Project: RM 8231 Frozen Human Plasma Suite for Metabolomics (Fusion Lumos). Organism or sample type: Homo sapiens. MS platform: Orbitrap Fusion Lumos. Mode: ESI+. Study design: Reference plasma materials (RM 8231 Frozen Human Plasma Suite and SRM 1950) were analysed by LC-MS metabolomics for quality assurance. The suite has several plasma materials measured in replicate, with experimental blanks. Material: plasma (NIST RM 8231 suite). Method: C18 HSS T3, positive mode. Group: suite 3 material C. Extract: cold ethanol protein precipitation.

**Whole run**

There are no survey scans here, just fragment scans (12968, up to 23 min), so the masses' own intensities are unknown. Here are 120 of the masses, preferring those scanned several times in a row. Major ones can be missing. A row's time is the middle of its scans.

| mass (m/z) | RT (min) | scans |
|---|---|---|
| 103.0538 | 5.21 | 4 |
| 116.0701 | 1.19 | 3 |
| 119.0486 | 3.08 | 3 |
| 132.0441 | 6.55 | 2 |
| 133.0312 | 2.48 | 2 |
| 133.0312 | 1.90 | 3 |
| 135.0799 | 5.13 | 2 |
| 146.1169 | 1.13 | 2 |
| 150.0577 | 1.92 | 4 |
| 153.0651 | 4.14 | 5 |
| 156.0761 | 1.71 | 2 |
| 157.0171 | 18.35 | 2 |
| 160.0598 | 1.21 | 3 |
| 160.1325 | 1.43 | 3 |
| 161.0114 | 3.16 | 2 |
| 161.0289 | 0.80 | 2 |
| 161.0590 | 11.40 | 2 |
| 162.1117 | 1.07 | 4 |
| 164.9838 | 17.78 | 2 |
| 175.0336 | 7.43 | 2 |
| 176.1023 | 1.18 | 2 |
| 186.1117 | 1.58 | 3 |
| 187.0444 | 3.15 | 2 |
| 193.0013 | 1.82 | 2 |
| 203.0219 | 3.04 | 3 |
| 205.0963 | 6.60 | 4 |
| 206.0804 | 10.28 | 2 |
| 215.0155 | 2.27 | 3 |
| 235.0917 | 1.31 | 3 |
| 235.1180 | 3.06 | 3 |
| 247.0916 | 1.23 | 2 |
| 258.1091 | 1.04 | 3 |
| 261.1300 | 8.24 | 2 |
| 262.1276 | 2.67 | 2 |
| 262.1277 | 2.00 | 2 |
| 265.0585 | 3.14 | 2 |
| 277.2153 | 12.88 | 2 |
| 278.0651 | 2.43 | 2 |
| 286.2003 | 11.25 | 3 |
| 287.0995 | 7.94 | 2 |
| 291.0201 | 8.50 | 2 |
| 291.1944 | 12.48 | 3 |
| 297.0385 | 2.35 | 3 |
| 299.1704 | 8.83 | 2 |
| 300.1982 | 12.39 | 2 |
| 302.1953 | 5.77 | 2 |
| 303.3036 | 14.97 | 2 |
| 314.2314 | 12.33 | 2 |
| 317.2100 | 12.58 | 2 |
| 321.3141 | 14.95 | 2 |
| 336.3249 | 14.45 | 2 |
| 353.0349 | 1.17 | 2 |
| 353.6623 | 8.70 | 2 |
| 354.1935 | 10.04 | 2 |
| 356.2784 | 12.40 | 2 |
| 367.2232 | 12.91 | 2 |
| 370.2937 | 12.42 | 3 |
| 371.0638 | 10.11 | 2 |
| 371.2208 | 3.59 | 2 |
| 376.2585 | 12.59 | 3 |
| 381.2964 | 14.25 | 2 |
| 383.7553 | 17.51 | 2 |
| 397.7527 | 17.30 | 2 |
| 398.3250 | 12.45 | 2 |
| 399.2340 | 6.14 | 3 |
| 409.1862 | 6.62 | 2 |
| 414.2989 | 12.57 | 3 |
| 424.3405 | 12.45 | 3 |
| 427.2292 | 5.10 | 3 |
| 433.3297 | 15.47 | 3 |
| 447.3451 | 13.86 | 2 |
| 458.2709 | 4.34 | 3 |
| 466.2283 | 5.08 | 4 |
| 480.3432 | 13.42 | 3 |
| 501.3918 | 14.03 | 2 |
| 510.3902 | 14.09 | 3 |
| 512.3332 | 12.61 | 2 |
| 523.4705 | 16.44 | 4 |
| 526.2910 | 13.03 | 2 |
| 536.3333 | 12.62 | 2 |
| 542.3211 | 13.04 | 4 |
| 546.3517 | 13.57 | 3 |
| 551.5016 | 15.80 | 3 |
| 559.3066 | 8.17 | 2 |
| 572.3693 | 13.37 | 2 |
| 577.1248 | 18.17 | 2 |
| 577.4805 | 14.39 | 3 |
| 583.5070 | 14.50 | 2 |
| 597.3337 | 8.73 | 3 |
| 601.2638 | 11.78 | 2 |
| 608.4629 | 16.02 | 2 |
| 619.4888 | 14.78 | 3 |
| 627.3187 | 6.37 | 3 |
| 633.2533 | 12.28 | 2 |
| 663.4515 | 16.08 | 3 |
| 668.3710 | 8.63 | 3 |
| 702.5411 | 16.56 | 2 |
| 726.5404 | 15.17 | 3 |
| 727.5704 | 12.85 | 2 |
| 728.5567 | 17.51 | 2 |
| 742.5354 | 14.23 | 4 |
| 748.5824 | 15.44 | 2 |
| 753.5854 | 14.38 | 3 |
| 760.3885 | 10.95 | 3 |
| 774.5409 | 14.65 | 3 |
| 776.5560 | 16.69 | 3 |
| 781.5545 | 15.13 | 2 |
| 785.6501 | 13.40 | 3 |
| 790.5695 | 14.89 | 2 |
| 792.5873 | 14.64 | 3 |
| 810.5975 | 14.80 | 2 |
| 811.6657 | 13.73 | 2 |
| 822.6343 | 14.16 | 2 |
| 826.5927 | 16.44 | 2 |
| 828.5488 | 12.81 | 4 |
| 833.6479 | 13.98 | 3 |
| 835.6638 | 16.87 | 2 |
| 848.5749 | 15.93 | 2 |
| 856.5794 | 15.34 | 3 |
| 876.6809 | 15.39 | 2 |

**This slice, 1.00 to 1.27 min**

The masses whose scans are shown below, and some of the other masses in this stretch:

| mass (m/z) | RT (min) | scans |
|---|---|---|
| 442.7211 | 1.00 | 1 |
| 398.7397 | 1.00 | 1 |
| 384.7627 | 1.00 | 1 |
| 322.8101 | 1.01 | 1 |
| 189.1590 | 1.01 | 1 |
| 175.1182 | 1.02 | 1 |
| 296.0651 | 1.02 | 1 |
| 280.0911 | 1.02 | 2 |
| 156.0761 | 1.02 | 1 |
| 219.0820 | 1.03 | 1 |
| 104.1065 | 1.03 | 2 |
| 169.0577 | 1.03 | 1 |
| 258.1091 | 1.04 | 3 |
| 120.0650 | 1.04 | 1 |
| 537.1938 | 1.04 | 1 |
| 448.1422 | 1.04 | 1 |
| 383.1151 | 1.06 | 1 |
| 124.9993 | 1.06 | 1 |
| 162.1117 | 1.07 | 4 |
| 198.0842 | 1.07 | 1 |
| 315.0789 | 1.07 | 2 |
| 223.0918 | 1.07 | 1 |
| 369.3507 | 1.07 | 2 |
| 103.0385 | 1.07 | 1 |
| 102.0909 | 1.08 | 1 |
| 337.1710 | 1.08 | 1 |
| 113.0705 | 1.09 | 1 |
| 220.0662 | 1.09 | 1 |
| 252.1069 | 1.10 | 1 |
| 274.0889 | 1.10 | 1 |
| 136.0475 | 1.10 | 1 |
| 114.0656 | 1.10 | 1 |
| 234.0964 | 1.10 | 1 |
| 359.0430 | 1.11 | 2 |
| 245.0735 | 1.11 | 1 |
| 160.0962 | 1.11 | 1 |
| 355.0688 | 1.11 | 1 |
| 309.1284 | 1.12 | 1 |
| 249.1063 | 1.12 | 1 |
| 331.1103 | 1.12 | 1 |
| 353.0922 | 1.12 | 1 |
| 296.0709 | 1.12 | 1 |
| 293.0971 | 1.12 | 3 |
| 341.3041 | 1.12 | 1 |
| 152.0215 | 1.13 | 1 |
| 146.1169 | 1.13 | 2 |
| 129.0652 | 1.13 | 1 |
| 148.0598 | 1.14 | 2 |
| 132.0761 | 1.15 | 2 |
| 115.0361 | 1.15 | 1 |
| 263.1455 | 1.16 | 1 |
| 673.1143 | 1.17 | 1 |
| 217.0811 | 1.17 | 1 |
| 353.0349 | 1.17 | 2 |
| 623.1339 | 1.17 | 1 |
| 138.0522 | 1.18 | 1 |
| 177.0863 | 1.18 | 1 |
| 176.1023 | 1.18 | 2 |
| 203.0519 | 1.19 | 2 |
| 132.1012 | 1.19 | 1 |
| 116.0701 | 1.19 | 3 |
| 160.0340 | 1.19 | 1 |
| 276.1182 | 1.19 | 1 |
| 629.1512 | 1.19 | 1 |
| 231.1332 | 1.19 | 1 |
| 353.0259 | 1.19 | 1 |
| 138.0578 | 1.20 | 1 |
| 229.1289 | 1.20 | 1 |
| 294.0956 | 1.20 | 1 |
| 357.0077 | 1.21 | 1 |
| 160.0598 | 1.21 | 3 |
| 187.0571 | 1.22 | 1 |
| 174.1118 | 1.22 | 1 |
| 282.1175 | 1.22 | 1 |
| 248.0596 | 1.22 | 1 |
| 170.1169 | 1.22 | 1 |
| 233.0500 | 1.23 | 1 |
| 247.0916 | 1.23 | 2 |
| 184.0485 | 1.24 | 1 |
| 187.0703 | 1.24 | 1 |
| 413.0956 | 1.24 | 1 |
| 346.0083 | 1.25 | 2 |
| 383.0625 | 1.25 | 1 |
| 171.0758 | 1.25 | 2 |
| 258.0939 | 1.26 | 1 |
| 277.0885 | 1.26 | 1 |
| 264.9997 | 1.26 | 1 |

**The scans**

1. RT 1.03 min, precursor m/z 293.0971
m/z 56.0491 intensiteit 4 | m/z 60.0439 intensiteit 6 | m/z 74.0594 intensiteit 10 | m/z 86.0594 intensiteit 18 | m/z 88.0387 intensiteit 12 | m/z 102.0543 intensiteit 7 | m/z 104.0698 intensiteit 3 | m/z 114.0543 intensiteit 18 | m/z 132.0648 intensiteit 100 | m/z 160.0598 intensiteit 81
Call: C10H16N2O8, seen as [M+H]+. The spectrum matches EDTA, O=C(O)CN(CCN(CC(=O)O)CC(=O)O)CC(=O)O (MSI level 2). Belongs to Carboxylic acids and derivatives.
Peak formulas, by exact mass:
- 160.0598 = C6H10NO4+ (*CCN(CC(=O)O)CC(=O)O)
- 132.0648 = C5H10NO3+
- 114.0543 = C5H8NO2+
- 104.0698 = C4H10NO2+
- 102.0543 = C4H8NO2+
- 88.0387 = C3H6NO2+
- 86.0594 = C4H8NO+
- 74.0594 = C3H8NO+
- 60.0439 = C2H6NO+
- 56.0491 = C3H6N+

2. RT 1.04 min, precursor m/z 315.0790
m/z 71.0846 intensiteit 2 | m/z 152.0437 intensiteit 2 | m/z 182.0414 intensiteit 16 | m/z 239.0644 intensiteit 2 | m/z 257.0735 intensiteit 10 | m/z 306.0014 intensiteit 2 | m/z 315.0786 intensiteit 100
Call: Likely EDTA, O=C(O)CN(CCN(CC(=O)O)CC(=O)O)CC(=O)O (C10H16N2O8, [M+Na]+). Likely class: Carboxylic acids and derivatives.
Possible structures for C10H16N2O8 [M+Na]+ (probability):
- EDTA, O=C(O)CN(CCN(CC(=O)O)CC(=O)O)CC(=O)O 0.88
- none of these 0.12
Peak formulas, by exact mass:
- 315.0786 = C10H16N2NaO8+ (precursor)
- 257.0735 = C8H14N2NaO6+ (loss of C2H2O2)
- 239.0644 = C10H11N2O5+
- 182.0414 = C6H9NNaO4+
- 71.0846 = C5H11+

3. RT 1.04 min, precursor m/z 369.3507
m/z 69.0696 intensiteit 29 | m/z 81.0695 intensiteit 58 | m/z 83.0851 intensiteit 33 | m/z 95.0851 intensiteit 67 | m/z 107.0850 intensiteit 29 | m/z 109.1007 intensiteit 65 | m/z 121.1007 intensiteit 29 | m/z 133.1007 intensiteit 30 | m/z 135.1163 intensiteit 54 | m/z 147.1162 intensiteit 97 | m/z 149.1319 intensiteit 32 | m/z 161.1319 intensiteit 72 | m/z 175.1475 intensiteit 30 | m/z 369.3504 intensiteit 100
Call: The ion is C27H45+. Likely class: Steroids and steroid derivatives.
Possible structures (probability):
- Cholestan-3-One, CC(C)CCCC(C)C1CCC2C3CCC4CC(=O)CCC4(C)C3CCC12C as [M+H-H2O]+ 0.18
- 5-beta-cholestan-3-beta,6-beta-diol, CC(C)CCCC(C)C1CCC2C3CC(O)C4CC(O)CCC4(C)C3CCC12C as [M+H-2H2O]+ 0.07
- 5beta-cholestane-3alpha,7alpha-diol, CC(C)CCCC(C)C1CCC2C3C(O)CC4CC(O)CCC4(C)C3CCC12C as [M+H-2H2O]+ 0.06
- 5alpha-Hydroxycholesterol, CC(C)CCCC(C)C1CCC2C3CCC4(O)CC(O)CCC4(C)C3CCC12C as [M+H-2H2O]+ 0.06
- CC(C)CCCC(C)C1CCC2C3CCC4CC(O)CC(O)C4(C)C3CCC12C as [M+H-2H2O]+ 0.05
- none of these 0.58
Peak formulas, by exact mass:
- 369.3504 = C27H45+ (precursor)
- 175.1475 = C13H19+
- 161.1319 = C12H17+
- 149.1319 = C11H17+
- 147.1162 = C11H15+
- 135.1163 = C10H15+
- 133.1007 = C10H13+
- 121.1007 = C9H13+
- 109.1007 = C8H13+
- 107.0850 = C8H11+
- 95.0851 = C7H11+
- 83.0851 = C6H11+
- 81.0695 = C6H9+
- 69.0696 = C5H9+

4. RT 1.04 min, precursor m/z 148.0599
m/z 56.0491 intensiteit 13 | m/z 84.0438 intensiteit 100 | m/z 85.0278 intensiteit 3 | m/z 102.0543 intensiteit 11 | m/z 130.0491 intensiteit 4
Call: glutamic acid, C5H9NO4, [M+H]+, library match (level 2). SMILES NC(CCC(=O)O)C(=O)O. Compound class: Organic acids and derivatives / Carboxylic acids and derivatives.
Peak formulas, by exact mass:
- 130.0491 = C5H8NO3+ (loss of H2O)
- 102.0543 = C4H8NO2+ (loss of CH2O2)
- 85.0278 = C4H5O2+ (loss of CH5NO2)
- 84.0438 = C4H6NO+ (loss of CH2O2 + H2O)
- 56.0491 = C3H6N+ (loss of C2H4O4)

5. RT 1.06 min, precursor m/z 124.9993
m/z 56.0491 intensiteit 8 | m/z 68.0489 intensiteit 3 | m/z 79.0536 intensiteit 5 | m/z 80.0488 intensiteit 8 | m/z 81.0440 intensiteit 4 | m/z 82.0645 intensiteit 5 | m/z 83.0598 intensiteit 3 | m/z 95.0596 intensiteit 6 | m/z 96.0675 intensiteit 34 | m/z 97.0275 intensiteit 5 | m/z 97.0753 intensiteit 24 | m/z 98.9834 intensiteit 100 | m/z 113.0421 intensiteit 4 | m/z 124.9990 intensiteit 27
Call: The ion is C2H6O4P+. May be an in-source fragment.
Peak formulas, by exact mass:
- 124.9990 = C2H6O4P+ (precursor)
- 98.9834 = H4O4P+ (loss of C2H2)

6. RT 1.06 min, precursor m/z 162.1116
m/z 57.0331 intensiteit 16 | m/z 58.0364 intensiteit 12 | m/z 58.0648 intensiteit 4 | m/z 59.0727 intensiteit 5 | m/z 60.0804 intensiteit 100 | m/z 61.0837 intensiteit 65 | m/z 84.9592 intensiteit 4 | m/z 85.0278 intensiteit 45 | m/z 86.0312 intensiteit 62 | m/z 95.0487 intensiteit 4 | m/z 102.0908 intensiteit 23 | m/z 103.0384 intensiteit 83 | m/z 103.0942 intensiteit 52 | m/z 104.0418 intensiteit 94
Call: The ion is C7H16NO3+. Much of the strong signal is not assigned to this ion.

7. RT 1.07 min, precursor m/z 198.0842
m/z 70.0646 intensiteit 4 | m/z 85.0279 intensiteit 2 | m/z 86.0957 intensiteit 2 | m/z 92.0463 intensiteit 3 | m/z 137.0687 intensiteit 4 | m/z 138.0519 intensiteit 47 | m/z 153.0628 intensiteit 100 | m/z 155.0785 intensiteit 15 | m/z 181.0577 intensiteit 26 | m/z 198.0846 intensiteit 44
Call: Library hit: Citrulline; C6H13N3O3; [M+Na]+; O=C(O)C(N)CCCNC(N)=O. (Organic acids and derivatives > Carboxylic acids and derivatives).
Peak formulas, by exact mass:
- 198.0846 = C6H13N3NaO3+ (precursor)
- 181.0577 = C6H10N2NaO3+ (loss of NH3)
- 155.0785 = C5H12N2NaO2+ (loss of HNCO)
- 153.0628 = C5H10N2NaO2+ (loss of CH3NO)
- 138.0519 = C5H9NNaO2+ (loss of CH4N2O)
- 92.0463 = C4H7NNa+

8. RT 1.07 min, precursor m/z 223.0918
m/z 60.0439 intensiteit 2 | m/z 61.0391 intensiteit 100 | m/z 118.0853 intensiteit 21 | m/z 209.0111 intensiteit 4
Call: [M+H]+ of C7H14N2O6; best candidate, uncertain: NC(=O)NC1OC(CO)C(O)C(O)C1O. Likely class: Organooxygen compounds.
Possible structures for C7H14N2O6 [M+H]+ (probability):
- NC(=O)NC1OC(CO)C(O)C(O)C1O 0.68
- N=C(N)OC1OC(CO)C(O)C(O)C1O (in silico) 0.03
- none of these 0.29
Peak formulas, by exact mass:
- 118.0853 = C5H12NO2+

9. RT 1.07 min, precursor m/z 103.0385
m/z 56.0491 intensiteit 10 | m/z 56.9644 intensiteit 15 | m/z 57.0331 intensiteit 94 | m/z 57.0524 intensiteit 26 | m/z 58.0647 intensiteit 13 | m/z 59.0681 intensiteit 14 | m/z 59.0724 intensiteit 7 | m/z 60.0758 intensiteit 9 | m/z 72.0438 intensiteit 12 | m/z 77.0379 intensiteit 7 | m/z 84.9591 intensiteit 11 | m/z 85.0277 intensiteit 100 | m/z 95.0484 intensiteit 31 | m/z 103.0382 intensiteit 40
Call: The ion is C4H7O3+. May be an in-source fragment.
Peak formulas, by exact mass:
- 103.0382 = C4H7O3+ (precursor)
- 85.0277 = C4H5O2+ (loss of H2O)
- 57.0331 = C3H5O+ (loss of CH2O2)

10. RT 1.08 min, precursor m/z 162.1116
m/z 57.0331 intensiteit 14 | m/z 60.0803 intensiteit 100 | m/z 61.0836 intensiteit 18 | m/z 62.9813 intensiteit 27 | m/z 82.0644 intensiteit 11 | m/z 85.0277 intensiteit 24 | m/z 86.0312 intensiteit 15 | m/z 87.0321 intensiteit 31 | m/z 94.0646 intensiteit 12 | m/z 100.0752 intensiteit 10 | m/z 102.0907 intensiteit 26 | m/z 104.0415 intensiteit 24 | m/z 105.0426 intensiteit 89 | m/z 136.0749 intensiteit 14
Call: The ion is C7H16NO3+.

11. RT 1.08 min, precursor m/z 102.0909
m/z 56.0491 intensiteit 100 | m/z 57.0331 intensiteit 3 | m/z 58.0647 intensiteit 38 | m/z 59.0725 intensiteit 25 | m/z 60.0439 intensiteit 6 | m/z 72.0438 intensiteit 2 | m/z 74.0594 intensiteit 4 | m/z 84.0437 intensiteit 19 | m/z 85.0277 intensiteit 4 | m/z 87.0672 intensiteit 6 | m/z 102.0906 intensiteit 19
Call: The ion is C5H12NO+. May be an in-source fragment.
Peak formulas, by exact mass:
- 102.0906 = C5H12NO+ (precursor)
- 60.0439 = C2H6NO+ (loss of C3H6)
- 58.0647 = C3H8N+ (loss of C2H4O)
- 56.0491 = C3H6N+ (loss of C2H6O)

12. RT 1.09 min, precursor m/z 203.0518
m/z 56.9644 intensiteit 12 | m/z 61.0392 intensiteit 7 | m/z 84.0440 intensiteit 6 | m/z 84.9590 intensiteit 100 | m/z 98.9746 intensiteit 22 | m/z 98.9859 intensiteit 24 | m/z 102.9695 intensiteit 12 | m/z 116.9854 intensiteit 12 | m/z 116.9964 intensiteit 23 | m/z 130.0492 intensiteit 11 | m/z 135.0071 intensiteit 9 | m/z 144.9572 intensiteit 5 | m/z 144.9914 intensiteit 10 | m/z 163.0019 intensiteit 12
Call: Likely calcium adduct ion: CaC6H15N2OS+.

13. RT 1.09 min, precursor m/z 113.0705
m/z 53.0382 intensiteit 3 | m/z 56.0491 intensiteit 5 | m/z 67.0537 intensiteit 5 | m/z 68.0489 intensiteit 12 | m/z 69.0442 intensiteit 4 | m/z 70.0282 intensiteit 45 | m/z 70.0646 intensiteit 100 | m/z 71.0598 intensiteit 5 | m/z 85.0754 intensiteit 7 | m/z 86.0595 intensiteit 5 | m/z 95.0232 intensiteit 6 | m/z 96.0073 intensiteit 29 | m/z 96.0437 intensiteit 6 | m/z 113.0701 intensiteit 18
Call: The ion is C5H9N2O+. May be an in-source fragment.
Peak formulas, by exact mass:
- 113.0701 = C5H9N2O+ (precursor)
- 96.0437 = C5H6NO+ (loss of NH3)
- 86.0595 = C4H8NO+ (loss of HCN)
- 85.0754 = C4H9N2+ (loss of CO)
- 71.0598 = C3H7N2+ (loss of C2H2O)
- 70.0646 = C4H8N+ (loss of HNCO)
- 70.0282 = C3H4NO+ (loss of C2H5N)
- 68.0489 = C4H6N+ (loss of CH3NO)
- 56.0491 = C3H6N+ (loss of C2H3NO)

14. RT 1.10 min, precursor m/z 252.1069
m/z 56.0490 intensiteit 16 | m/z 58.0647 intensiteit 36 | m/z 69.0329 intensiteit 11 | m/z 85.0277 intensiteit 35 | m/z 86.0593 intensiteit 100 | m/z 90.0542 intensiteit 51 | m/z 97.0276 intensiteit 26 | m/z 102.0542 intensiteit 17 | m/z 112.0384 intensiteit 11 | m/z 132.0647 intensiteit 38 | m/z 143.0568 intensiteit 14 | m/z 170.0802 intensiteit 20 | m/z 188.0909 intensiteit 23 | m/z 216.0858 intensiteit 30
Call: The ion is C9H18NO7+.
Peak formulas, by exact mass:
- 216.0858 = C9H14NO5+ (loss of 2 H2O)
- 188.0909 = C8H14NO4+ (loss of CH2O2 + H2O)
- 170.0802 = C8H12NO3+
- 132.0647 = C5H10NO3+
- 112.0384 = C5H6NO2+
- 102.0542 = C4H8NO2+
- 97.0276 = C5H5O2+
- 90.0542 = C3H8NO2+
- 86.0593 = C4H8NO+
- 85.0277 = C4H5O2+
- 69.0329 = C4H5O+
- 58.0647 = C3H8N+
- 56.0490 = C3H6N+

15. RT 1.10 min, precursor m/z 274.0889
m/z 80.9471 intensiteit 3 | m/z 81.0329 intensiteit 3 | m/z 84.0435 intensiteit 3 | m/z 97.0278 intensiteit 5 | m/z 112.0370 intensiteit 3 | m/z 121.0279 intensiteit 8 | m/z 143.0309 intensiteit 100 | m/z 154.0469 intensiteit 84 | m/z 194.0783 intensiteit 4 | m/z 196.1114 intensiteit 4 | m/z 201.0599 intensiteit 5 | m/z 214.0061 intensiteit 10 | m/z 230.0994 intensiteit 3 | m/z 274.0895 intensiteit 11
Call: Likely CC(NC(C=O)C(O)C(O)C(O)CO)C(=O)O (C9H17NO7, [M+Na]+).
Possible structures for C9H17NO7 [M+Na]+ (probability):
- CC(NC(C=O)C(O)C(O)C(O)CO)C(=O)O 0.80
- CC(NC1C(O)OC(CO)C(O)C1O)C(=O)O (in silico) 0.03
- none of these 0.17
Peak formulas, by exact mass:
- 274.0895 = C9H17NNaO7+ (precursor)
- 194.0783 = C8H13NNaO3+ (loss of CH4O4)
- 154.0469 = C5H9NNaO3+
- 143.0309 = C4H8NaO4+
- 121.0279 = C7H5O2+
- 97.0278 = C5H5O2+

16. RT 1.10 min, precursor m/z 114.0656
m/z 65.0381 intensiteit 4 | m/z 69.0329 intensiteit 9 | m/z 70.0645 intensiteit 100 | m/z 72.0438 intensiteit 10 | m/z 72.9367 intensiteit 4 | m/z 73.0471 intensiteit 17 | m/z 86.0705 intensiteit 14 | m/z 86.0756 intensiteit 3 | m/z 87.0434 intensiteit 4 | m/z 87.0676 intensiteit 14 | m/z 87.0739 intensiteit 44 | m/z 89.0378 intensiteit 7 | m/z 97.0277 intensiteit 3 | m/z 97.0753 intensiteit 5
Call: The ion is C4H8N3O+. A better scan would help confirm this.

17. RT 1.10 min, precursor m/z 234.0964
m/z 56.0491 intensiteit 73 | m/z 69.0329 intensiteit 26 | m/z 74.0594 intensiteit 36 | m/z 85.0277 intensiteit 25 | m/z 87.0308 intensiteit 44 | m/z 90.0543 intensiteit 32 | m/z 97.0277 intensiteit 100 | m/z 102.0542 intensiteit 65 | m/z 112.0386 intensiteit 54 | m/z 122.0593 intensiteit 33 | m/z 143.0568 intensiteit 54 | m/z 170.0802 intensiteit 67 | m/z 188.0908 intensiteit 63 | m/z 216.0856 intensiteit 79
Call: The ion is C9H16NO6+. Likely class: Carboxylic acids and derivatives.
Peak formulas, by exact mass:
- 216.0856 = C9H14NO5+ (loss of H2O)
- 188.0908 = C8H14NO4+ (loss of CH2O2)
- 170.0802 = C8H12NO3+ (loss of CH2O2 + H2O)
- 122.0593 = C7H8NO+
- 112.0386 = C5H6NO2+
- 102.0542 = C4H8NO2+
- 97.0277 = C5H5O2+
- 90.0543 = C3H8NO2+
- 85.0277 = C4H5O2+
- 74.0594 = C3H8NO+
- 69.0329 = C4H5O+
- 56.0491 = C3H6N+

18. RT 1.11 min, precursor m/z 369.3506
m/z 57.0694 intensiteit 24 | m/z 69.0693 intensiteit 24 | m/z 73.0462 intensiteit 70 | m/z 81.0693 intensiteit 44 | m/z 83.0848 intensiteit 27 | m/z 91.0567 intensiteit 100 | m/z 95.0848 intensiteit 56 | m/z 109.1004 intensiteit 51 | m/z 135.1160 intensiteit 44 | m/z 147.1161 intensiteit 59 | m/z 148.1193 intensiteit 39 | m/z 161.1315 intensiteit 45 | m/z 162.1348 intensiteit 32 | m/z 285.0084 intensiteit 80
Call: The ion is C27H45+. Likely class: Steroids and steroid derivatives. A better scan would help confirm this.
Possible structures (probability):
- Cholestan-3-One, CC(C)CCCC(C)C1CCC2C3CCC4CC(=O)CCC4(C)C3CCC12C as [M+H-H2O]+ 0.16
- 5-beta-cholestan-3-beta,6-beta-diol, CC(C)CCCC(C)C1CCC2C3CC(O)C4CC(O)CCC4(C)C3CCC12C as [M+H-2H2O]+ 0.06
- 5beta-cholestane-3alpha,7alpha-diol, CC(C)CCCC(C)C1CCC2C3C(O)CC4CC(O)CCC4(C)C3CCC12C as [M+H-2H2O]+ 0.06
- 5alpha-Hydroxycholesterol, CC(C)CCCC(C)C1CCC2C3CCC4(O)CC(O)CCC4(C)C3CCC12C as [M+H-2H2O]+ 0.05
- CC(C)CCCC(C)C1CCC2C3CCC4CC(O)CC(O)C4(C)C3CCC12C as [M+H-2H2O]+ 0.05
- none of these 0.62
Peak formulas, by exact mass:
- 161.1315 = C12H17+
- 147.1161 = C11H15+
- 135.1160 = C10H15+
- 109.1004 = C8H13+
- 95.0848 = C7H11+
- 83.0848 = C6H11+
- 81.0693 = C6H9+
- 69.0693 = C5H9+
- 57.0694 = C4H9+

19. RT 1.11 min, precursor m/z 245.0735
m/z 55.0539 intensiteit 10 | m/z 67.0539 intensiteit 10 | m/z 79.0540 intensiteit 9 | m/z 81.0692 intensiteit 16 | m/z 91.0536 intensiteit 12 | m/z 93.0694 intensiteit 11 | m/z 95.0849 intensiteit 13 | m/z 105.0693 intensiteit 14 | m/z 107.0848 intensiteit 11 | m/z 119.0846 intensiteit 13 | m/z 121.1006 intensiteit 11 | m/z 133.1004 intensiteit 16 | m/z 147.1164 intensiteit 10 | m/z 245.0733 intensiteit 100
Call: Comes out with scan 8, and together they fit one molecule, C7H14N2O6, as [M+H]+ there and [M+Na]+ here. That would make the ion C7H14N2NaO6+.
Peak formulas, by exact mass:
- 245.0733 = C7H14N2NaO6+ (precursor)
- 95.0849 = C7H11+
- 93.0694 = C7H9+
- 91.0536 = C7H7+
- 81.0692 = C6H9+
- 79.0540 = C6H7+
- 67.0539 = C5H7+
- 55.0539 = C4H7+

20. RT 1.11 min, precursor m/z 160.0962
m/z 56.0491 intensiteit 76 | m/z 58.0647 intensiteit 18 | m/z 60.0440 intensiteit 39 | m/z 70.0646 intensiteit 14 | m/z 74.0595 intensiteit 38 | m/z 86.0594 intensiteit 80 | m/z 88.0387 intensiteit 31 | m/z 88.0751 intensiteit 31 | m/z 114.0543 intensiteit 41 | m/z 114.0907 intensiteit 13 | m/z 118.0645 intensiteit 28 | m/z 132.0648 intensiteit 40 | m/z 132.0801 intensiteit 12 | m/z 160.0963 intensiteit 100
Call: The ion is C7H14NO3+.
Peak formulas, by exact mass:
- 160.0963 = C7H14NO3+ (precursor)
- 132.0648 = C5H10NO3+ (loss of C2H4)
- 114.0907 = C6H12NO+ (loss of CH2O2)
- 114.0543 = C5H8NO2+ (loss of C2H6O)
- 88.0751 = C4H10NO+ (loss of C3H4O2)
- 88.0387 = C3H6NO2+ (loss of C4H8O)
- 86.0594 = C4H8NO+ (loss of C3H6O2)
- 74.0595 = C3H8NO+ (loss of C4H6O2)
- 70.0646 = C4H8N+ (loss of C3H6O3)
- 60.0440 = C2H6NO+
- 58.0647 = C3H8N+
- 56.0491 = C3H6N+

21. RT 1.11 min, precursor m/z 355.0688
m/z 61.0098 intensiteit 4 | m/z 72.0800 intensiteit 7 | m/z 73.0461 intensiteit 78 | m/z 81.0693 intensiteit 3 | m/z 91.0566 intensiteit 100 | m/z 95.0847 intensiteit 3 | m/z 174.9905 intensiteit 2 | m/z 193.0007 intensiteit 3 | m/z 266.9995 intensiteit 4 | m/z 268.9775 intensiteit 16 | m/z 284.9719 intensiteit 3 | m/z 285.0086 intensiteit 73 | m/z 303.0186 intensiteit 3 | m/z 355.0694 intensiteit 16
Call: Likely siloxane background ion.

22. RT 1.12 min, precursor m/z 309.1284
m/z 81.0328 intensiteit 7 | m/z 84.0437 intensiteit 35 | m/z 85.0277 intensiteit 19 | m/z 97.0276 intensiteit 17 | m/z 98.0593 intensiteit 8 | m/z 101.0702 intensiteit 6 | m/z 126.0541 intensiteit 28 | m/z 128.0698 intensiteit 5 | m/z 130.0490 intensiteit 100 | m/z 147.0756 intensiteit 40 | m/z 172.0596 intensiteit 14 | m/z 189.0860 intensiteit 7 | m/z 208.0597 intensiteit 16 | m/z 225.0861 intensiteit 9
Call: Likely formula C11H20N2O8 ([M+H]+, ion C11H21N2O8+). Likely class: Carboxylic acids and derivatives.
Possible structures for C11H20N2O8 [M+H]+ (probability):
- NC(=O)CCC(NCC1(O)OCC(O)C(O)C1O)C(=O)O 0.12
- NC(=O)CCC(NCC(=O)C(O)C(O)C(O)CO)C(=O)O 0.10
- NC(=O)CCC(NC(C=O)C(O)C(O)C(O)CO)C(=O)O (in silico) 0.09
- NC(=O)CCC(NC1OC(CO)C(O)C(O)C1O)C(=O)O 0.05
- none of these 0.64
Peak formulas, by exact mass:
- 225.0861 = C10H13N2O4+
- 208.0597 = C10H10NO4+
- 189.0860 = C7H13N2O4+
- 172.0596 = C7H10NO4+
- 147.0756 = C5H11N2O3+
- 130.0490 = C5H8NO3+
- 128.0698 = C6H10NO2+
- 126.0541 = C6H8NO2+
- 101.0702 = C4H9N2O+
- 98.0593 = C5H8NO+
- 97.0276 = C5H5O2+
- 85.0277 = C4H5O2+
- 84.0437 = C4H6NO+
- 81.0328 = C5H5O+

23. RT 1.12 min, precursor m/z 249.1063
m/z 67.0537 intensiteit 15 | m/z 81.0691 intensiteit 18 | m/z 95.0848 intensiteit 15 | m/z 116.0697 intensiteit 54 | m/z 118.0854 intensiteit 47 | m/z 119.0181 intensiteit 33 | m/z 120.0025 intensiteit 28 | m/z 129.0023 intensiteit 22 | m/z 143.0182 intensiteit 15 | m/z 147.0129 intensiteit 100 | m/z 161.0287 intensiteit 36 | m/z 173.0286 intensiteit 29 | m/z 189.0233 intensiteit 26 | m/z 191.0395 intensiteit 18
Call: By mass alone: 118.0854 C5H12NO2+, 116.0697 C5H10NO2+, 95.0848 C7H11+, 81.0691 C6H9+, 67.0537 C5H7+.

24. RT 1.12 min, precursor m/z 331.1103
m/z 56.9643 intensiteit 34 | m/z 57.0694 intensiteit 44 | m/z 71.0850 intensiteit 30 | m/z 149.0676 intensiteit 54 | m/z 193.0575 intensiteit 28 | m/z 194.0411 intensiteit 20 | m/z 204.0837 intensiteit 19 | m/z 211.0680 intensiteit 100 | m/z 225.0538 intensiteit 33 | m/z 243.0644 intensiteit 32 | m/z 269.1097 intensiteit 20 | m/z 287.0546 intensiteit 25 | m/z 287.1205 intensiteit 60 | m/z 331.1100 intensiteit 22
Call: Elutes with scan 22, and the two masses fit one molecule, C11H20N2O8, as [M+H]+ there and [M+Na]+ here. That would make the ion C11H20N2NaO8+.
Possible structures for C11H20N2O8 [M+Na]+ (probability):
- NC(=O)CCC(NC(C=O)C(O)C(O)C(O)CO)C(=O)O (in silico) 0.18
- none of these 0.82
Peak formulas, by exact mass:
- 331.1100 = C11H20N2NaO8+ (precursor)
- 269.1097 = C10H18N2NaO5+ (loss of CH2O3)
- 211.0680 = C7H12N2NaO4+
- 204.0837 = C6H15NNaO5+
- 194.0411 = C7H9NNaO4+
- 193.0575 = C7H10N2NaO3+
- 149.0676 = C6H10N2NaO+
- 71.0850 = C5H11+
- 57.0694 = C4H9+

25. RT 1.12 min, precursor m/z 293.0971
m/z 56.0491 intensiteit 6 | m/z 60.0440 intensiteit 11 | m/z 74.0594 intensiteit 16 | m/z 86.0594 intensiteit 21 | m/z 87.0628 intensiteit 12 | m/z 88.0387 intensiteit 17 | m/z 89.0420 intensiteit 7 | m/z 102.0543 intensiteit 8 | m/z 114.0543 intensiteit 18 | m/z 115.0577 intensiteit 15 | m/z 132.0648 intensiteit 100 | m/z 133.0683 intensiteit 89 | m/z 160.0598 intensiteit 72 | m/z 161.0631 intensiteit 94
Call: Likely EDTA, O=C(O)CN(CCN(CC(=O)O)CC(=O)O)CC(=O)O (C10H16N2O8, [M+H]+). Likely class: Carboxylic acids and derivatives.
Possible structures for C10H16N2O8 [M+H]+ (probability):
- EDTA, O=C(O)CN(CCN(CC(=O)O)CC(=O)O)CC(=O)O 0.90
- none of these 0.10
Peak formulas, by exact mass:
- 160.0598 = C6H10NO4+ (*CCN(CC(=O)O)CC(=O)O)
- 132.0648 = C5H10NO3+
- 114.0543 = C5H8NO2+
- 102.0543 = C4H8NO2+
- 88.0387 = C3H6NO2+
- 86.0594 = C4H8NO+
- 74.0594 = C3H8NO+
- 60.0440 = C2H6NO+
- 56.0491 = C3H6N+

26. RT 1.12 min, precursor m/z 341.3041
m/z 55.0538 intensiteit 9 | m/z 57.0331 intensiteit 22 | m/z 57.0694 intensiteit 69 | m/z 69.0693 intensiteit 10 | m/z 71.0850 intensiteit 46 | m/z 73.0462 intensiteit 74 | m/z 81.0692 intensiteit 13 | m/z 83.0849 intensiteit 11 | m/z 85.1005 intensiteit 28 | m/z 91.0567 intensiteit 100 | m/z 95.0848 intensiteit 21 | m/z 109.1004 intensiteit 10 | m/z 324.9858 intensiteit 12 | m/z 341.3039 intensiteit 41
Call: The ion is C21H41O3+. Likely class: Glycerolipids.
Peak formulas, by exact mass:
- 341.3039 = C21H41O3+ (precursor)
- 109.1004 = C8H13+
- 95.0848 = C7H11+
- 85.1005 = C6H13+
- 83.0849 = C6H11+
- 81.0692 = C6H9+
- 71.0850 = C5H11+
- 69.0693 = C5H9+
- 57.0694 = C4H9+
- 57.0331 = C3H5O+
- 55.0538 = C4H7+

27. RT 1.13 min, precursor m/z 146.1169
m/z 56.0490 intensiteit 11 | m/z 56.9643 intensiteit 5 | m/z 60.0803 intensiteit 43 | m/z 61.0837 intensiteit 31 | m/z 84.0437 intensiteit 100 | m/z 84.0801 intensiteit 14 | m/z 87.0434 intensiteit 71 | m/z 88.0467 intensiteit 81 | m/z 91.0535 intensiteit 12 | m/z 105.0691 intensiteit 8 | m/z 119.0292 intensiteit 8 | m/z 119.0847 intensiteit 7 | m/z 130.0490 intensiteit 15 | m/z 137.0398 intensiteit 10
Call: The ion is C7H16NO2+.
Possible structures for C7H16NO2 [M]+ (probability):
- Acetylcholine, CC(=O)OCC[N+](C)(C)C 0.06
- Deoxycarnitine, C[N+](C)(C)CCCC(=O)O 0.04
- 2-formyloxypropyl(trimethyl)azanium, CC(C[N+](C)(C)C)OC=O 0.03
- none of these 0.87
Peak formulas, by exact mass:
- 87.0434 = C4H7O2+ (loss of C3H9N)
- 84.0801 = C5H10N+ (loss of C2H6O2)
- 84.0437 = C4H6NO+
- 60.0803 = C3H10N+ (loss of C4H6O2)
- 56.0490 = C3H6N+ (loss of C4H10O2)

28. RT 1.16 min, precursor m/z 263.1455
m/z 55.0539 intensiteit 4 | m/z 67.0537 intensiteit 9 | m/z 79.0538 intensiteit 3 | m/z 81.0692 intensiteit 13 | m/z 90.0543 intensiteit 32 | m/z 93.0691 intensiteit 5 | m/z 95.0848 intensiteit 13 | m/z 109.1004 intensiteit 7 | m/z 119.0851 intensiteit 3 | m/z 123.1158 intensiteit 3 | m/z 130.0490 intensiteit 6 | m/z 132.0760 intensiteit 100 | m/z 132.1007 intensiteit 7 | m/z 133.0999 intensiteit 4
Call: The ion is C8H19N6O4+.
Peak formulas, by exact mass:
- 132.0760 = C4H10N3O2+
- 130.0490 = C5H8NO3+
- 90.0543 = C3H8NO2+
- 55.0539 = C4H7+

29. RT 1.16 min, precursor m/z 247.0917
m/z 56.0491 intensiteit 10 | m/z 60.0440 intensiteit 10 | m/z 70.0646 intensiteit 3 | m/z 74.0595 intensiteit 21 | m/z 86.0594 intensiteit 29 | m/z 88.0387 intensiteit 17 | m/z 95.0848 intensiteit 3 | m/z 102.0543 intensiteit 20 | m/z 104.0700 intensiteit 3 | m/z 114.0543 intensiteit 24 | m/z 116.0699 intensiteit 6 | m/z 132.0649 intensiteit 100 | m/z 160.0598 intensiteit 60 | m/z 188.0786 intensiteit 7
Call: The ion is C9H15N2O6+. Likely class: Carboxylic acids and derivatives.
Peak formulas, by exact mass:
- 160.0598 = C6H10NO4+ (loss of C3H5NO2)
- 132.0649 = C5H10NO3+
- 116.0699 = C5H10NO2+
- 114.0543 = C5H8NO2+
- 102.0543 = C4H8NO2+
- 88.0387 = C3H6NO2+
- 86.0594 = C4H8NO+
- 74.0595 = C3H8NO+
- 60.0440 = C2H6NO+
- 56.0491 = C3H6N+

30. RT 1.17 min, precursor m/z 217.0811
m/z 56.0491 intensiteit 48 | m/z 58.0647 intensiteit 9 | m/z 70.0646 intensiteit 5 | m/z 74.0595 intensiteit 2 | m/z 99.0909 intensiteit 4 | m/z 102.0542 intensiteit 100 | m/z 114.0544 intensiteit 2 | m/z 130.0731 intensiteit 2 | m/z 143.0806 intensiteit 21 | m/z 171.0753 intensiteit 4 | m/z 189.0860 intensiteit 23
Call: The ion is C8H13N2O5+. Likely class: Carboxylic acids and derivatives.
Peak formulas, by exact mass:
- 189.0860 = C7H13N2O4+ (loss of CO)
- 143.0806 = C6H11N2O2+ (loss of C2H2O3)
- 102.0542 = C4H8NO2+
- 99.0909 = C5H11N2+
- 70.0646 = C4H8N+
- 58.0647 = C3H8N+
- 56.0491 = C3H6N+

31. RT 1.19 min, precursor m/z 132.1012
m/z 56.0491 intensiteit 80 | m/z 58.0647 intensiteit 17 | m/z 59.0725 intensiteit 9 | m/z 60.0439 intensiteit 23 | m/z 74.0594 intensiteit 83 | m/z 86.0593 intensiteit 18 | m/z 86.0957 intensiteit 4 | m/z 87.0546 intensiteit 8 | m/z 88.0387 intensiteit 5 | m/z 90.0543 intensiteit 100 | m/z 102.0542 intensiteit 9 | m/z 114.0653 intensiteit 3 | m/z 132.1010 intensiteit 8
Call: Likely formula C6H13NO2 ([M+H]+, ion C6H14NO2+). Likely class: Carboxylic acids and derivatives.
Peak formulas, by exact mass:
- 132.1010 = C6H14NO2+ (precursor)
- 102.0542 = C4H8NO2+ (loss of C2H6)
- 90.0543 = C3H8NO2+ (loss of C3H6)
- 88.0387 = C3H6NO2+ (loss of C3H8)
- 86.0593 = C4H8NO+ (loss of C2H6O)
- 74.0594 = C3H8NO+ (loss of C3H6O)
- 60.0439 = C2H6NO+ (loss of C4H8O)
- 58.0647 = C3H8N+ (loss of C3H6O2)
- 56.0491 = C3H6N+ (loss of C3H8O2)

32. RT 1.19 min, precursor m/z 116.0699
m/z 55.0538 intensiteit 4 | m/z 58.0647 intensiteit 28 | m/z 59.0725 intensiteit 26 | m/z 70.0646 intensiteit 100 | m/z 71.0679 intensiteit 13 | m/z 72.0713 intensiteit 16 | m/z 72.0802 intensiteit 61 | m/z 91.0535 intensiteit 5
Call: The ion is C5H10NO2+. Likely class: Carboxylic acids and derivatives. May be an in-source fragment.
Peak formulas, by exact mass:
- 72.0802 = C4H10N+ (loss of CO2)
- 70.0646 = C4H8N+ (loss of CH2O2)
- 58.0647 = C3H8N+ (loss of C2H2O2)
- 55.0538 = C4H7+ (loss of CH3NO2)

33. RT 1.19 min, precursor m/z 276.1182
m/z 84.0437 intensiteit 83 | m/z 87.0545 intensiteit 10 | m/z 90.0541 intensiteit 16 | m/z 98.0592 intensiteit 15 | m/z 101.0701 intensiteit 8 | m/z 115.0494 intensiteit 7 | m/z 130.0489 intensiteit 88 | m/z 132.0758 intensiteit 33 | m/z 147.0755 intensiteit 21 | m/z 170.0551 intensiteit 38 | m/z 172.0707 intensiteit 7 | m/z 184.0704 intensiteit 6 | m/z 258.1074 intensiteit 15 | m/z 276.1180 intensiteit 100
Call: The ion is C10H18N3O6+. Likely class: Carboxylic acids and derivatives.
Peak formulas, by exact mass:
- 276.1180 = C10H18N3O6+ (precursor)
- 258.1074 = C10H16N3O5+ (loss of H2O)
- 184.0704 = C7H10N3O3+ (loss of C3H8O3)
- 172.0707 = C6H10N3O3+
- 170.0551 = C6H8N3O3+
- 147.0755 = C5H11N2O3+
- 132.0758 = C4H10N3O2+
- 130.0489 = C5H8NO3+
- 115.0494 = C4H7N2O2+
- 101.0701 = C4H9N2O+
- 98.0592 = C5H8NO+
- 90.0541 = C3H8NO2+
- 87.0545 = C3H7N2O+
- 84.0437 = C4H6NO+

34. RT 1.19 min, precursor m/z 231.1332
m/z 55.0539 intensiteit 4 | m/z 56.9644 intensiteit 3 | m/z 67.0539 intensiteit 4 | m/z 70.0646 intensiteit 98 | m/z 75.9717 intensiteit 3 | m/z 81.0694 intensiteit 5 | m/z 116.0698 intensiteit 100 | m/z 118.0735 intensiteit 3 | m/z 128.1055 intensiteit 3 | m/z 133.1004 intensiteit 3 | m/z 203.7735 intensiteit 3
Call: The ion is C10H19N2O4+. Likely class: Carboxylic acids and derivatives.
Peak formulas, by exact mass:
- 116.0698 = C5H10NO2+
- 81.0694 = C6H9+
- 70.0646 = C4H8N+
- 55.0539 = C4H7+

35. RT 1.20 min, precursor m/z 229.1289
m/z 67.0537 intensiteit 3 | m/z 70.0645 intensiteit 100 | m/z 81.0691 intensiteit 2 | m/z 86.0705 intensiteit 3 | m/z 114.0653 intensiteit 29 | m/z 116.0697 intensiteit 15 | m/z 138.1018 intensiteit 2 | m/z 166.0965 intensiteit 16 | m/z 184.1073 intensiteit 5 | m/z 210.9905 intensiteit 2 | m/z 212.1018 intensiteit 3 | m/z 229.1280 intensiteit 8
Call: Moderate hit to N(delta)-(5-Methyl-4-oxo-2-imidazolin-2-yl)ornithine, CC1N=C(NCCCC(N)C(=O)O)NC1=O; C9H16N4O3 as [M+H]+. The formula is firmer than the structure. The isomer Cc1[nH]c(NCCCC(N)C(=O)O)nc1O fits about as well. Belongs to Organic acids and derivatives > Carboxylic acids and derivatives.
Peak formulas, by exact mass:
- 229.1280 = C9H17N4O3+ (precursor)
- 212.1018 = C9H14N3O3+ (loss of NH3)
- 184.1073 = C8H14N3O2+ (loss of CH3NO)
- 166.0965 = C8H12N3O+ (loss of CH5NO2)
- 116.0697 = C5H10NO2+
- 114.0653 = C4H8N3O+
- 86.0705 = C3H8N3+
- 70.0645 = C4H8N+

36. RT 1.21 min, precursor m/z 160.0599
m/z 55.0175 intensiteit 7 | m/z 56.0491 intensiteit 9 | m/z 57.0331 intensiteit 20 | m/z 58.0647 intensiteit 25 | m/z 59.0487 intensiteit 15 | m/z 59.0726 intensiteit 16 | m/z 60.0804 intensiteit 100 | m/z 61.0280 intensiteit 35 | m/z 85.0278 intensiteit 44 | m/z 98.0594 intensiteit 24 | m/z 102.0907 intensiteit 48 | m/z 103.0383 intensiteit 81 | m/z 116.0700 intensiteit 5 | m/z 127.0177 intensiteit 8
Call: The ion is C6H10NO4+. May be an in-source fragment.
Peak formulas, by exact mass:
- 116.0700 = C5H10NO2+ (loss of CO2)
- 103.0383 = C4H7O3+ (loss of C2H3NO)
- 98.0594 = C5H8NO+ (loss of CH2O3)
- 85.0278 = C4H5O2+ (loss of C2H5NO2)
- 61.0280 = C2H5O2+ (loss of C4H5NO2)
- 60.0804 = C3H10N+ (loss of C3O4)
- 59.0487 = C3H7O+
- 58.0647 = C3H8N+
- 57.0331 = C3H5O+
- 56.0491 = C3H6N+
- 55.0175 = C3H3O+

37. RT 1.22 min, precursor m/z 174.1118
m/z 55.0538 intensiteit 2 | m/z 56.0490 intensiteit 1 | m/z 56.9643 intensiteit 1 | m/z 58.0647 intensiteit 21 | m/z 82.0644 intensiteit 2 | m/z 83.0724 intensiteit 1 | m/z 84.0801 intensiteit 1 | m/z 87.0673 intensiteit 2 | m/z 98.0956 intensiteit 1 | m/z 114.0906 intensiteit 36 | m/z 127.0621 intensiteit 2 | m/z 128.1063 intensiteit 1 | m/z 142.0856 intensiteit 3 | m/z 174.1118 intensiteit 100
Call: The ion is C8H16NO3+.
Possible structures for C8H16NO3 [M]+ (probability):
- COC(=O)C1CC(O)C[N+]1(C)C (in silico) 0.12
- COC(=O)C1C(O)CC[N+]1(C)C (in silico) 0.07
- none of these 0.81
Peak formulas, by exact mass:
- 174.1118 = C8H16NO3+ (precursor)
- 142.0856 = C7H12NO2+ (loss of CH4O)
- 114.0906 = C6H12NO+ (loss of C2H4O2)
- 82.0644 = C5H8N+ (loss of C3H8O3)
- 58.0647 = C3H8N+
- 55.0538 = C4H7+

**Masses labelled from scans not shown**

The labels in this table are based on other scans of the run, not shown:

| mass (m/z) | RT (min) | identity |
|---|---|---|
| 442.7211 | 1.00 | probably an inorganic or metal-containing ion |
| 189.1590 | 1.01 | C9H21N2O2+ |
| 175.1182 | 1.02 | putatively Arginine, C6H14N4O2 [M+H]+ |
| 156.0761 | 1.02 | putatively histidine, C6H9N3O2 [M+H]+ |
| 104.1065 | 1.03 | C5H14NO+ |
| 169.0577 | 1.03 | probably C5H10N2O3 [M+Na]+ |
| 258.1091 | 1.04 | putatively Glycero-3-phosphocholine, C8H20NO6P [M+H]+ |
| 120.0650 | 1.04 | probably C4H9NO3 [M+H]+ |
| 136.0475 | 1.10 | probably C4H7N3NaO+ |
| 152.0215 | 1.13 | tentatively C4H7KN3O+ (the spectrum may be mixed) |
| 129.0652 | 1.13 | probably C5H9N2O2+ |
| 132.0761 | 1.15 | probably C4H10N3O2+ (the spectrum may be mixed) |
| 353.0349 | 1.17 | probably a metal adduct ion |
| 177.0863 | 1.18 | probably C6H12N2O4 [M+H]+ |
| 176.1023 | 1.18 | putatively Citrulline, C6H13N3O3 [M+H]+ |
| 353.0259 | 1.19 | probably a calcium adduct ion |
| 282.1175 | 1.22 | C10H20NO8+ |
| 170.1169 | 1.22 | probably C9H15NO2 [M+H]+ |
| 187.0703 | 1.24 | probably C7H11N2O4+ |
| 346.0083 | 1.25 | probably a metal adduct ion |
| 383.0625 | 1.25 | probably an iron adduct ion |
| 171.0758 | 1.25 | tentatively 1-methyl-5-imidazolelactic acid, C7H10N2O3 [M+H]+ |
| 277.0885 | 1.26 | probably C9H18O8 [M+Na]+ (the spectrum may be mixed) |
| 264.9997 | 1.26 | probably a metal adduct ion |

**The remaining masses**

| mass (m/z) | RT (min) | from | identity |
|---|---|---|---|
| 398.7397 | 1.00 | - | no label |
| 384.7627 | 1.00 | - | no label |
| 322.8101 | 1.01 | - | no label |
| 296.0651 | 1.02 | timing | probably [M+K]+ of the molecule that gives 258.1091 (putatively Glycero-3-phosphocholine) |
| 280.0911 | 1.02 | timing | probably [M+Na]+ of the molecule that gives 258.1091 (putatively Glycero-3-phosphocholine) |
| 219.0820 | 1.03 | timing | probably [M+2Na-H]+ of the molecule that gives 175.1182 (putatively Arginine) |
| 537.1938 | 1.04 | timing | probably [2M+Na]+ of the molecule that gives 258.1091 (putatively Glycero-3-phosphocholine) |
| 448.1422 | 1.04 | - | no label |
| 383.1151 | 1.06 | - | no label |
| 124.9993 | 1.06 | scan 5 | probably C2H6O4P+ |
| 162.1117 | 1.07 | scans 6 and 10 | probably C7H16NO3+ (the spectrum may be mixed) |
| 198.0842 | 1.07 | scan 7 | putatively Citrulline, C6H13N3O3 [M+Na]+ |
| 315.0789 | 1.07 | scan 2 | likely EDTA, C10H16N2O8 [M+Na]+, usually a lab contaminant |
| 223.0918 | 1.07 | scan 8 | tentatively NC(=O)NC1OC(CO)C(O)C(O)C1O, C7H14N2O6 [M+H]+ |
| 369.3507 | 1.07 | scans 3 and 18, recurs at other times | C27H45+ (perhaps background, or a peak's tail) |
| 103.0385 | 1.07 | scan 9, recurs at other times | probably C4H7O3+ (perhaps background, or a peak's tail) |
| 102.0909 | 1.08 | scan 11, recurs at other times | C5H12NO+ (perhaps background, or a peak's tail) |
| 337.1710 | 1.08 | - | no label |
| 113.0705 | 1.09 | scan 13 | C5H9N2O+ |
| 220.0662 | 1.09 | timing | probably [M+2Na-H]+ of the molecule that gives 198.0842 (putatively Citrulline) |
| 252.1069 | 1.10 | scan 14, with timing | probably [M+H]+ of the molecule that gives 274.0889 (likely CC(NC(C=O)C(O)C(O)C(O)CO)C(=O)O) |
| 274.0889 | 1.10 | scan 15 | likely CC(NC(C=O)C(O)C(O)C(O)CO)C(=O)O, C9H17NO7 [M+Na]+ |
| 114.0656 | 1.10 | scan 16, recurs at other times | probably C4H8N3O+ (perhaps background, or a peak's tail) |
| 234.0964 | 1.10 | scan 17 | C9H16NO6+ |
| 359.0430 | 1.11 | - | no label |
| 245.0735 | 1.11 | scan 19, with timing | probably [M+Na]+ of the molecule that gives 223.0918 (tentatively NC(=O)NC1OC(CO)C(O)C(O)C1O) |
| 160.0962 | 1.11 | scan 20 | C7H14NO3+ |
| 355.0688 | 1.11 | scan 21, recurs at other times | probably a siloxane background ion (perhaps background, or a peak's tail) |
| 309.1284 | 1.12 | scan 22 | probably C11H20N2O8 [M+H]+ |
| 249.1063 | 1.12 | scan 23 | no label |
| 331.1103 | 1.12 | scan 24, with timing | probably [M+Na]+ of the molecule that gives 309.1284 (C11H20N2O8) |
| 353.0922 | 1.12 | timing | probably [M+2Na-H]+ of the molecule that gives 309.1284 (C11H20N2O8) |
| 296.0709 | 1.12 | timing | probably [M+2Na-H]+ of the molecule that gives 274.0889 (likely CC(NC(C=O)C(O)C(O)C(O)CO)C(=O)O) |
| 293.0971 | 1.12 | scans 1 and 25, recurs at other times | putatively EDTA, C10H16N2O8 [M+H]+, usually a lab contaminant (perhaps background, or a peak's tail) |
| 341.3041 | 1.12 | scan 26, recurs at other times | C21H41O3+ (perhaps background, or a peak's tail) |
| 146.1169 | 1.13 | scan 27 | C7H16NO2+ |
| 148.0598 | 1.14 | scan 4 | putatively glutamic acid, C5H9NO4 [M+H]+ |
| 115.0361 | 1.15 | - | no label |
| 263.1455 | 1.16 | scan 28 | C8H19N6O4+ |
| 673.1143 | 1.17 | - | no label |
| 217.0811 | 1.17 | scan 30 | C8H13N2O5+ |
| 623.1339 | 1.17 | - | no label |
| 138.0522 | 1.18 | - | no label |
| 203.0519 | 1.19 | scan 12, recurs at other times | probably a calcium adduct ion (perhaps background, or a peak's tail) |
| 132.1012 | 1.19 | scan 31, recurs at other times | probably C6H13NO2 [M+H]+ (perhaps background, or a peak's tail) |
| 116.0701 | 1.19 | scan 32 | C5H10NO2+ |
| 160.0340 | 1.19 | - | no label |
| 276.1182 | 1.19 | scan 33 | C10H18N3O6+ |
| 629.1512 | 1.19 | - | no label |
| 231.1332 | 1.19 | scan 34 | C10H19N2O4+ |
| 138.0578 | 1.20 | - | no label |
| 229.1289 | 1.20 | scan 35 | tentatively N(delta)-(5-Methyl-4-oxo-2-imidazolin-2-yl)ornithine or an isomer, C9H16N4O3 [M+H]+ |
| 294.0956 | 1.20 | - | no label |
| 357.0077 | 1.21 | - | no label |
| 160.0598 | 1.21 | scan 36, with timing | probably [M+H-NH3]+ of the molecule that gives 177.0863 (C6H12N2O4) |
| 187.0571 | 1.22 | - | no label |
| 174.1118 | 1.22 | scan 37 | C8H16NO3+ |
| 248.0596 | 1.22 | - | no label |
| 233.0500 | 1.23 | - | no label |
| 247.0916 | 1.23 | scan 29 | C9H15N2O6+ |
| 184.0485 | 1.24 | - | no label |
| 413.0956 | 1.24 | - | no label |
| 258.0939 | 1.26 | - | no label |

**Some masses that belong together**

- At 1.02 min, 2 masses probably come from one molecule, putatively Arginine (C6H14N4O2): 175.1182 [M+H]+ and 219.0820 [M+2Na-H]+.
- At 1.04 min, 4 masses probably come from one molecule, putatively Glycero-3-phosphocholine (C8H20NO6P): 258.1091 [M+H]+, 280.0911 [M+Na]+, 296.0651 [M+K]+ and 537.1938 [2M+Na]+.
- At 1.07 min, 2 masses probably come from one molecule, putatively Citrulline (C6H13N3O3): 198.0842 [M+Na]+ and 220.0662 [M+2Na-H]+.
- At 1.07 min, 2 masses probably come from one molecule, tentatively NC(=O)NC1OC(CO)C(O)C(O)C1O (C7H14N2O6): 223.0918 [M+H]+ and 245.0735 [M+Na]+.
- At 1.10 min, 3 masses probably come from one molecule, likely CC(NC(C=O)C(O)C(O)C(O)CO)C(=O)O (C9H17NO7): 274.0889 [M+Na]+, 252.1069 [M+H]+ and 296.0709 [M+2Na-H]+.
- At 1.12 min, 3 masses probably come from one molecule, C11H20N2O8: 309.1284 [M+H]+, 331.1103 [M+Na]+ and 353.0922 [M+2Na-H]+.
- At 1.18 min, 2 masses probably come from one molecule, C6H12N2O4: 177.0863 [M+H]+ and 160.0598 [M+H-NH3]+.